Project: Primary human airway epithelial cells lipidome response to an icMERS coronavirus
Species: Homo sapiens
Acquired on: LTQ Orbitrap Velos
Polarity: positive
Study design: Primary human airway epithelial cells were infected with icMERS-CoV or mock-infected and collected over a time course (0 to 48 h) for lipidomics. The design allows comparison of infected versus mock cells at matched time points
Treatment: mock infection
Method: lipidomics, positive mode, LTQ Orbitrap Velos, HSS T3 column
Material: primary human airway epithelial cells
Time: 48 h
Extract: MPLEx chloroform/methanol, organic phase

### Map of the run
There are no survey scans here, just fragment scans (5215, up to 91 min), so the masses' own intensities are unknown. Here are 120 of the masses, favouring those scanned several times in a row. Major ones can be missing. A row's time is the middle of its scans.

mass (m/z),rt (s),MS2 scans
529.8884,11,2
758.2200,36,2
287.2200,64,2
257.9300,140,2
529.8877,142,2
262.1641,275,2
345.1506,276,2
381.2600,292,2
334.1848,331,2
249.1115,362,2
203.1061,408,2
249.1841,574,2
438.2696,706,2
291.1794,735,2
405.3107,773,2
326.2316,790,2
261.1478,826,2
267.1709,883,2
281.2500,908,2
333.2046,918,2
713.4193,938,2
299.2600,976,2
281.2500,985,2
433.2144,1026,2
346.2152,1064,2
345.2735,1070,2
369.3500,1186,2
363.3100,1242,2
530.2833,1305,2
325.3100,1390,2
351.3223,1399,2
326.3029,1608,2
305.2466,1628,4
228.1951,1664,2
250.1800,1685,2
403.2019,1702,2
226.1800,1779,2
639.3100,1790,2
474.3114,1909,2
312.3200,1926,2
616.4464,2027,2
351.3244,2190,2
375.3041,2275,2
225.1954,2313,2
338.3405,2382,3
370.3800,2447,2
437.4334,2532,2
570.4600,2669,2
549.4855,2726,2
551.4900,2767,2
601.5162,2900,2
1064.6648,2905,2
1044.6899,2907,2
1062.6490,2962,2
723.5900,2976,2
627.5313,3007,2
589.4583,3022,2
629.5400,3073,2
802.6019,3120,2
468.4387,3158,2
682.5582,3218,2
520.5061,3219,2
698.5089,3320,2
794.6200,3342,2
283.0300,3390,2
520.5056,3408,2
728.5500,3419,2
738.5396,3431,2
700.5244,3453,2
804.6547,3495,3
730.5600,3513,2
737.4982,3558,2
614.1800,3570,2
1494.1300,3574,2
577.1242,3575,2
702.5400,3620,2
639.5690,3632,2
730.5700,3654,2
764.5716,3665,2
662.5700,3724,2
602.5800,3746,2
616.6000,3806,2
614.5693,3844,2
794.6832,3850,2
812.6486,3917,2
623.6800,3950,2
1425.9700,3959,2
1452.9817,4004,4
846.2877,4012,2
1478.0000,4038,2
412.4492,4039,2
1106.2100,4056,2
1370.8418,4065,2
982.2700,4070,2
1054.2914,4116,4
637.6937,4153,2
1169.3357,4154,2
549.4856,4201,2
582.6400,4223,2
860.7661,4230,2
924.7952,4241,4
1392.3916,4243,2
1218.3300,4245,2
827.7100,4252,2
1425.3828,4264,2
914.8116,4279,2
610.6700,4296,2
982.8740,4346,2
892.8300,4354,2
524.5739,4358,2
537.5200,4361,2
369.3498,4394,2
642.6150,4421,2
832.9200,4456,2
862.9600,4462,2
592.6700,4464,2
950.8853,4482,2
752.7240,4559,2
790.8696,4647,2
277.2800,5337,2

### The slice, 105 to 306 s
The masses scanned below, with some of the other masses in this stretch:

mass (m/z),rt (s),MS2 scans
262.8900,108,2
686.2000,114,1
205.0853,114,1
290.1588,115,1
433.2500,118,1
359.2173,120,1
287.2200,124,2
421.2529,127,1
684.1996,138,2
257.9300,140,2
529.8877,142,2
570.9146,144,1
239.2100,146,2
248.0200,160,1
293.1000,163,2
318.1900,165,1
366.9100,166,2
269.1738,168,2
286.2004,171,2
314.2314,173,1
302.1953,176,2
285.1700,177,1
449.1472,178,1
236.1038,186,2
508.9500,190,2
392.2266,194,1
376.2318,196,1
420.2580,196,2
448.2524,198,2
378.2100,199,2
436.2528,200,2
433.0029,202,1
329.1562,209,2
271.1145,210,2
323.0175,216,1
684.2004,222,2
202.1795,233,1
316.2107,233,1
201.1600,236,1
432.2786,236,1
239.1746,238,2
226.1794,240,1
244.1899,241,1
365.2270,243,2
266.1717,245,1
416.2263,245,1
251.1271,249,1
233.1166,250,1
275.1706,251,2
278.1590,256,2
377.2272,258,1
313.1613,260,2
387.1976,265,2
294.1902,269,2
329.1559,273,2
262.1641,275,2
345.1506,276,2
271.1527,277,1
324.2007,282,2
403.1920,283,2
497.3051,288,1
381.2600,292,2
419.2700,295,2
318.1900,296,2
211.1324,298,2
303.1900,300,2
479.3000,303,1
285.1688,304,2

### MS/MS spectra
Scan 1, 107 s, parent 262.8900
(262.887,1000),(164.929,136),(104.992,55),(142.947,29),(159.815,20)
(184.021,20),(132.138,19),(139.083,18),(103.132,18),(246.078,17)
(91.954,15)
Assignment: Reads as inorganic or metal-containing ion.

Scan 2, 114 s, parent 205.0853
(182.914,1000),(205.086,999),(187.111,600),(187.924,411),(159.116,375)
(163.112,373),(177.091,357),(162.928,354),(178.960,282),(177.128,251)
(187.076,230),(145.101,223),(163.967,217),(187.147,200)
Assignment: Tentative composition C12H13O3+. Another ion of the same compound would help confirm this.

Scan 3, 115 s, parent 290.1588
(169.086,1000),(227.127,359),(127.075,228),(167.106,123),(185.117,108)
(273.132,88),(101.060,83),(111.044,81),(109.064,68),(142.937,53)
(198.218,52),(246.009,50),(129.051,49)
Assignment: Composition C13H24NO6+; not identified further.
Peak assignments: m/z 101.060 C5H9O2+; m/z 109.064 C7H9O+; m/z 111.044 C6H7O2+; m/z 127.075 C7H11O2+; m/z 167.106 C10H15O2+; m/z 169.086 C9H13O3+; m/z 185.117 C10H17O3+; m/z 227.127 C12H19O4+ loss of CH5NO2; m/z 273.132 C13H21O6+ loss of NH3

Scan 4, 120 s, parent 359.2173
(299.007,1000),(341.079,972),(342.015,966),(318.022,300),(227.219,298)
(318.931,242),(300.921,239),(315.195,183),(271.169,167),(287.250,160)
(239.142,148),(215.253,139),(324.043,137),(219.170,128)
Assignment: Tentative composition C20H32NaO4+. Some main peaks are unassigned, so the spectrum may be mixed.

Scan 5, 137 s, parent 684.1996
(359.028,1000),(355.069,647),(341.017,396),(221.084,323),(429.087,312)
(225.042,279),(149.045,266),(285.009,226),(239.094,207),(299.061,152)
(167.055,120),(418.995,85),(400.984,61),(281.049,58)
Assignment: Reads as siloxane background ion.

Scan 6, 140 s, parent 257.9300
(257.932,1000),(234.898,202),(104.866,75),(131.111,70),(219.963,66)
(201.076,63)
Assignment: Reads as inorganic or metal-containing ion.

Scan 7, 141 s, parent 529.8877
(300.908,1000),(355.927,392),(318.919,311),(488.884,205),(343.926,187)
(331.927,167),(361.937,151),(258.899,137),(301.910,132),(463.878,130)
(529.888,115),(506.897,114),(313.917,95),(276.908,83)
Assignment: Reads as inorganic or metal-containing ion.

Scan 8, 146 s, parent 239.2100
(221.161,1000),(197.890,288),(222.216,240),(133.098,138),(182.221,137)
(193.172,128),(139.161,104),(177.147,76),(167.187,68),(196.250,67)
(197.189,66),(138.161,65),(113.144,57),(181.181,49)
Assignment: Composition C14H27N2O+; not identified further. This scan alone may not settle the call. Some main peaks are unassigned, so the spectrum may be mixed.

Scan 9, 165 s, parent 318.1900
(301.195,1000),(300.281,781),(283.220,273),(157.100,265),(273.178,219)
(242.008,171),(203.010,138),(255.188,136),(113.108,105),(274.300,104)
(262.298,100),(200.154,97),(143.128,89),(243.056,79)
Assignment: Low-mass fragments fit 143.128 C6H15N4+.

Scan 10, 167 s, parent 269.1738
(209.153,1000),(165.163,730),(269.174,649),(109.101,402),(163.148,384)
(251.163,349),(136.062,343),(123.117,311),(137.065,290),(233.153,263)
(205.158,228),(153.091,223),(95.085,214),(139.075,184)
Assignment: Composition C15H25O4+; not identified further.
Peak assignments: m/z 95.085 C7H11+; m/z 109.101 C8H13+; m/z 123.117 C9H15+; m/z 139.075 C8H11O2+; m/z 153.091 C9H13O2+; m/z 163.148 C12H19+; m/z 165.163 C12H21+; m/z 205.158 C14H21O+ loss of CH2O2 + H2O; m/z 209.153 C13H21O2+ loss of C2H4O2; m/z 233.153 C15H21O2+ loss of 2 H2O; m/z 251.163 C15H23O3+ loss of H2O; m/z 269.174 precursor

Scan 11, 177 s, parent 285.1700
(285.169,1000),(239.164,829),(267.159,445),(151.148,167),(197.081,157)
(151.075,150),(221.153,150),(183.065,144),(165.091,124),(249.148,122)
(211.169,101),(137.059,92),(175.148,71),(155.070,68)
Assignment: Composition C15H25O5+; not identified further.
Peak assignments: m/z 137.059 C8H9O2+; m/z 151.075 C9H11O2+; m/z 151.148 C11H19+; m/z 155.070 C8H11O3+; m/z 165.091 C10H13O2+; m/z 175.148 C13H19+; m/z 183.065 C9H11O4+; m/z 197.081 C10H13O4+ loss of C5H12O; m/z 211.169 C13H23O2+ loss of C2H2O3; m/z 221.153 C14H21O2+ loss of CH2O2 + H2O; m/z 239.164 C14H23O3+ loss of CH2O2; m/z 249.148 C15H21O3+ loss of 2 H2O; m/z 267.159 C15H23O4+ loss of H2O; m/z 285.169 precursor

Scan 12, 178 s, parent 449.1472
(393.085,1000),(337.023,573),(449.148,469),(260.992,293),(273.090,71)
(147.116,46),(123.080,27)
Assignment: Precursor loses C4H8 to 393.085. Formula candidates: C20H25N4O6S+, score 0.49.

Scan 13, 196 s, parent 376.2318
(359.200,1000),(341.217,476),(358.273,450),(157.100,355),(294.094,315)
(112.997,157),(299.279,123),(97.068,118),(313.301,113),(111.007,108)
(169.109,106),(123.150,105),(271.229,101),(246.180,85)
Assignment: Low-mass fragments fit 157.100 C12H13+, 111.007 C5H3O3+.

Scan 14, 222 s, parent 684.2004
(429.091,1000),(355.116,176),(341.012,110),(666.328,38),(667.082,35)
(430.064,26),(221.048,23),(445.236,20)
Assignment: Reads as siloxane background ion. This scan alone may not settle the call.

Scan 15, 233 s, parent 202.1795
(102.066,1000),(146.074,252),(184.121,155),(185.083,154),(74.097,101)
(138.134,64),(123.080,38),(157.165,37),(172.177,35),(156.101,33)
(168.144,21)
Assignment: Tentative composition C11H24NO2+.
Peak assignments: m/z 74.097 C4H12N+

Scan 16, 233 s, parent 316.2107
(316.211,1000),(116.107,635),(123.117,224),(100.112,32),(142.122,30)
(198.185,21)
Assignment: Ion C16H30NO5+, likely [M+H]+ of C16H29NO5; structure open.
Peak assignments: m/z 100.112 C6H14N+; m/z 116.107 C6H14NO+; m/z 123.117 C9H15+; m/z 142.122 C8H16NO+; m/z 316.211 precursor
Chance of each structure for C16H29NO5 [M+H]+: CCCON1C(C)(C)CC(OC(=O)CCC(=O)O)CC1(C)C: 7%; COCCN1C(C)(C)CC(OC(=O)CCC(=O)O)CC1(C)C (in silico): 6%; none of these: 87%

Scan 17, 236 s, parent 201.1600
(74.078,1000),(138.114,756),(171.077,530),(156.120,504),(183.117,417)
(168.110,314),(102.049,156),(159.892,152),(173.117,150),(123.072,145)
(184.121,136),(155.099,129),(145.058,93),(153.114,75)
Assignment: No confident match or formula.

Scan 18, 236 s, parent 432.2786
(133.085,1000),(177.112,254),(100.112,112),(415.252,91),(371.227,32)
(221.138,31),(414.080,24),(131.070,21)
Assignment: Best structure, with high confidence: Nonaethylene glycol, OCCOCCOCCOCCOCCOCCOCCOCCOCCO (C18H38O10, [M+NH4]+). Likely class: Organooxygen compounds.
Peak assignments: m/z 133.085 C6H13O3+ (piece *CCOCCOCCO); m/z 177.112 C8H17O4+ (piece *CCOCCOCCOCCO); m/z 415.252 C18H39O10+ loss of NH3
Chance of each structure for C18H38O10 [M+NH4]+: Nonaethylene glycol, OCCOCCOCCOCCOCCOCCOCCOCCOCCO: 92%; none of these: 8%

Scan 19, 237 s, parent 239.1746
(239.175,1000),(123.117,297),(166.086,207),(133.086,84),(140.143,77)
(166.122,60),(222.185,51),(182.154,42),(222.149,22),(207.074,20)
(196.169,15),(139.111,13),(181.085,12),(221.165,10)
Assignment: Tentative composition C13H23N2O2+.
Peak assignments: m/z 123.117 C9H15+; m/z 139.111 C9H15O+; m/z 140.143 C9H18N+ loss of C4H5NO2; m/z 166.086 C9H12NO2+ loss of C4H11N; m/z 166.122 C10H16NO+ loss of C3H7NO; m/z 182.154 C11H20NO+ loss of C2H3NO; m/z 196.169 C12H22NO+ loss of HNCO; m/z 222.149 C13H20NO2+ loss of NH3; m/z 239.175 precursor
Chance of each structure for C13H22N2O2 [M+H]+: 1-(2,2,6,6-tetramethylpiperidin-4-yl)pyrrolidine-2,5-dione, CC1(C)CC(N2C(=O)CCC2=O)CC(C)(C)N1: 18%; 1-(2,2,6,6-tetramethylpiperidin-4-yl)pyrrolidine-2,4-dione, CC1(C)CC(N2CC(=O)CC2=O)CC(C)(C)N1: 4%; none of these: 78%

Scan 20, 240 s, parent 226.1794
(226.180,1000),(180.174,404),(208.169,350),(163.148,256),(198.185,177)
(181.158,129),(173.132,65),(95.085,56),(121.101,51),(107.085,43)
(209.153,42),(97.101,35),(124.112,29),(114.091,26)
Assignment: Composition C13H24NO2+; not identified further.
Peak assignments: m/z 95.085 C7H11+; m/z 97.101 C7H13+; m/z 107.085 C8H11+; m/z 114.091 C6H12NO+; m/z 121.101 C9H13+; m/z 124.112 C8H14N+; m/z 163.148 C12H19+ loss of CH5NO2; m/z 173.132 C13H17+ loss of 2 H2O + NH3; m/z 180.174 C12H22N+ loss of CH2O2; m/z 181.158 C12H21O+ loss of CH3NO; m/z 198.185 C12H24NO+ loss of CO; m/z 208.169 C13H22NO+ loss of H2O; m/z 209.153 C13H21O2+ loss of NH3; m/z 226.180 precursor

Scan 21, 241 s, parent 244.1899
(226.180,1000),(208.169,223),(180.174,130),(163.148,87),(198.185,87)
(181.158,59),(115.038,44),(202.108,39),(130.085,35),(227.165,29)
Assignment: Ion C13H26NO3+, likely [M+H]+ of C13H25NO3; structure open.
Peak assignments: m/z 115.038 C5H7O3+; m/z 163.148 C12H19+; m/z 180.174 C12H22N+ loss of CH2O2 + H2O; m/z 181.158 C12H21O+ loss of CH5NO2; m/z 198.185 C12H24NO+ loss of CH2O2; m/z 208.169 C13H22NO+ loss of 2 H2O; m/z 226.180 C13H24NO2+ loss of H2O
Chance of each structure for C13H25NO3 [M+H]+: 13-amino-13-oxotridecanoic acid, NC(=O)CCCCCCCCCCCC(=O)O (in silico): 8%; N-Undecanoylglycine, CCCCCCCCCCC(=O)NCC(=O)O: 5%; NCCCC(=O)CCCCCCCCC(=O)O (in silico): 4%; none of these: 83%

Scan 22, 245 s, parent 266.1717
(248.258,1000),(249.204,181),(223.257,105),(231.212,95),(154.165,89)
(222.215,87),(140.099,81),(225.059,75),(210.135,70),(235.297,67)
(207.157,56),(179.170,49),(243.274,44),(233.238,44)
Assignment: Comes out with scan 21, and together they fit one molecule, C13H25NO3, as [M+H]+ there and [M+Na]+ here. The ion is then C13H25NNaO3+.

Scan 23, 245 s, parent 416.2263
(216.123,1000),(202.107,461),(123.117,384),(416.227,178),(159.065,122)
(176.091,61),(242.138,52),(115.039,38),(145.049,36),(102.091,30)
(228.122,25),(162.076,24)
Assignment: Ion C20H34NO8+, likely [M+H]+ of C20H33NO8; structure open.
Peak assignments: m/z 123.117 C9H15+; m/z 159.065 C7H11O4+; m/z 176.091 C7H14NO4+; m/z 202.107 C9H16NO4+; m/z 216.123 C10H18NO4+; m/z 242.138 C12H20NO4+; m/z 416.227 precursor
Chance of each structure for C20H33NO8 [M+H]+: COC(=O)CCC(=O)OCCN1C(C)(C)CC(OC(=O)CCC(=O)O)CC1(C)C (in silico): 17%; none of these: 83%

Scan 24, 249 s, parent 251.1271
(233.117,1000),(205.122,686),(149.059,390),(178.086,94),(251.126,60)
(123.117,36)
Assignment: Ion C14H19O4+, likely [M+H]+ of C14H18O4; structure open. Likely class: Organooxygen compounds.
Peak assignments: m/z 149.059 C9H9O2+; m/z 205.122 C13H17O2+ loss of CH2O2; m/z 233.117 C14H17O3+ loss of H2O; m/z 251.126 precursor
Chance of each structure for C14H18O4 [M+H]+: 5-(4-ethoxyphenyl)-3-methyl-5-oxopentanoic acid, CCOc1ccc(C(=O)CC(C)CC(=O)O)cc1: 22%; 6-(4-ethoxyphenyl)-6-oxohexanoic acid, CCOc1ccc(C(=O)CCCCC(=O)O)cc1: 17%; none of these: 61%

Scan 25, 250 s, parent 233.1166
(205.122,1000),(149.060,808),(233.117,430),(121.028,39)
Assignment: Appears at about the same time as scan 24, and the two masses fit one molecule, C14H18O4, as [M+H]+ there and [M+H-H2O]+ here. So this ion is probably C14H17O3+.
Peak assignments: m/z 149.060 C9H9O2+ loss of C5H8O; m/z 205.122 C13H17O2+ loss of CO; m/z 233.117 precursor

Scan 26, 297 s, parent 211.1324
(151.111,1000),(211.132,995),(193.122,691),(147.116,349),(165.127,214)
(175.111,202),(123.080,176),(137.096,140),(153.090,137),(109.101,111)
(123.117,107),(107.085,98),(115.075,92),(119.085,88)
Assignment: Ion C12H19O3+, likely [M+H]+ of C12H18O3; structure open.
Peak assignments: m/z 107.085 C8H11+; m/z 109.101 C8H13+; m/z 115.075 C6H11O2+ loss of C6H8O; m/z 119.085 C9H11+ loss of C3H8O3; m/z 123.080 C8H11O+ loss of C4H8O2; m/z 123.117 C9H15+ loss of C3H4O3; m/z 137.096 C9H13O+ loss of C3H6O2; m/z 147.116 C11H15+ loss of CH2O2 + H2O; m/z 151.111 C10H15O+ loss of C2H4O2; m/z 153.090 C9H13O2+ loss of C3H6O; m/z 165.127 C11H17O+ loss of CH2O2; m/z 175.111 C12H15O+ loss of 2 H2O; m/z 193.122 C12H17O2+ loss of H2O; m/z 211.132 precursor

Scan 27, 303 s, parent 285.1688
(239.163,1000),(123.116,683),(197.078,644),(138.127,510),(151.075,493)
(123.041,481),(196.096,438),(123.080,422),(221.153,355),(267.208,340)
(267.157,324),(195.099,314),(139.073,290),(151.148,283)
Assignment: Ion C15H25O5+, likely [M+H]+ of C15H24O5; structure open. This scan alone may not settle the call.
Peak assignments: m/z 123.080 C8H11O+; m/z 123.116 C9H15+; m/z 151.075 C9H11O2+; m/z 151.148 C11H19+; m/z 221.153 C14H21O2+ loss of CH2O2 + H2O; m/z 239.163 C14H23O3+ loss of CH2O2

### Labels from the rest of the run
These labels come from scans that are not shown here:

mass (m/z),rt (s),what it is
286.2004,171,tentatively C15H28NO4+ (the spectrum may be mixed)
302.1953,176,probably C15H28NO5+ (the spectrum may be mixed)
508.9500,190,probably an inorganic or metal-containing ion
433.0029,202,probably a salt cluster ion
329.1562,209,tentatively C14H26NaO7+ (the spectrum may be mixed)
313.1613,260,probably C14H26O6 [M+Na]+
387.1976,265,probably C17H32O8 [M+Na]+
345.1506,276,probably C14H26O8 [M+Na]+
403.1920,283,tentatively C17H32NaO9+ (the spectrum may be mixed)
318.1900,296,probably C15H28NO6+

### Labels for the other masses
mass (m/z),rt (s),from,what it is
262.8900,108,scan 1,probably an inorganic or metal-containing ion
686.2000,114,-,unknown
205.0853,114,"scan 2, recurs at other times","tentatively C12H13O3+ (perhaps background, or a peak's tail)"
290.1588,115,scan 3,C13H24NO6+
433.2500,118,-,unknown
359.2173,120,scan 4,tentatively C20H32NaO4+ (the spectrum may be mixed)
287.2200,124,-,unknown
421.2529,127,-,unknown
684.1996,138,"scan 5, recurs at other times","probably a siloxane background ion (perhaps background, or a peak's tail)"
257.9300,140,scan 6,probably an inorganic or metal-containing ion
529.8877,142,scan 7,probably an inorganic or metal-containing ion
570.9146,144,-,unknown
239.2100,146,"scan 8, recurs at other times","probably C14H27N2O+ (the spectrum may be mixed) (perhaps background, or a peak's tail)"
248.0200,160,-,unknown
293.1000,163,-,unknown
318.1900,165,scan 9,unknown
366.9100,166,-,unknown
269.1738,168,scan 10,C15H25O4+
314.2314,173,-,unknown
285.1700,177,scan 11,C15H25O5+
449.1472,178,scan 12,unknown
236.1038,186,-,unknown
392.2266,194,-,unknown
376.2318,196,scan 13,unknown
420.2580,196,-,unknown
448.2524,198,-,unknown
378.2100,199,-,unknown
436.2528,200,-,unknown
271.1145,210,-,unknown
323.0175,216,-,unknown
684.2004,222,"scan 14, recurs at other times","probably a siloxane background ion (perhaps background, or a peak's tail)"
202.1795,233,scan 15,tentatively C11H24NO2+
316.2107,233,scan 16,probably C16H29NO5 [M+H]+
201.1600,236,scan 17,unknown
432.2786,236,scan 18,"Nonaethylene glycol, C18H38O10 [M+NH4]+, usually a lab contaminant"
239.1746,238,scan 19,tentatively C13H23N2O2+
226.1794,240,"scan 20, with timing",probably [M+H-H2O]+ of the molecule that gives 244.1899 (C13H25NO3)
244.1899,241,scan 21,probably C13H25NO3 [M+H]+
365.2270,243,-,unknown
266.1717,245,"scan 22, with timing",probably [M+Na]+ of the molecule that gives 244.1899 (C13H25NO3)
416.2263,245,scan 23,probably C20H33NO8 [M+H]+
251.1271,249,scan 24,probably C14H18O4 [M+H]+
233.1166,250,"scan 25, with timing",probably [M+H-H2O]+ of the molecule that gives 251.1271 (C14H18O4)
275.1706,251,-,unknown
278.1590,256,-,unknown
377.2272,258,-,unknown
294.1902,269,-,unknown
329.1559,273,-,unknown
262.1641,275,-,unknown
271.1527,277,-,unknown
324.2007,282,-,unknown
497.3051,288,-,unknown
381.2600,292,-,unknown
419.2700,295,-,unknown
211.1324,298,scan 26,probably C12H18O3 [M+H]+
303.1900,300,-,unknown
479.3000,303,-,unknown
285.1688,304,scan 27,probably C15H24O5 [M+H]+

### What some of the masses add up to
- At 241 s, 3 masses probably come from one molecule, C13H25NO3: 244.1899 [M+H]+, 266.1717 [M+Na]+ and 226.1794 [M+H-H2O]+.
- At 249 s, 2 masses probably come from one molecule, C14H18O4: 251.1271 [M+H]+ and 233.1166 [M+H-H2O]+.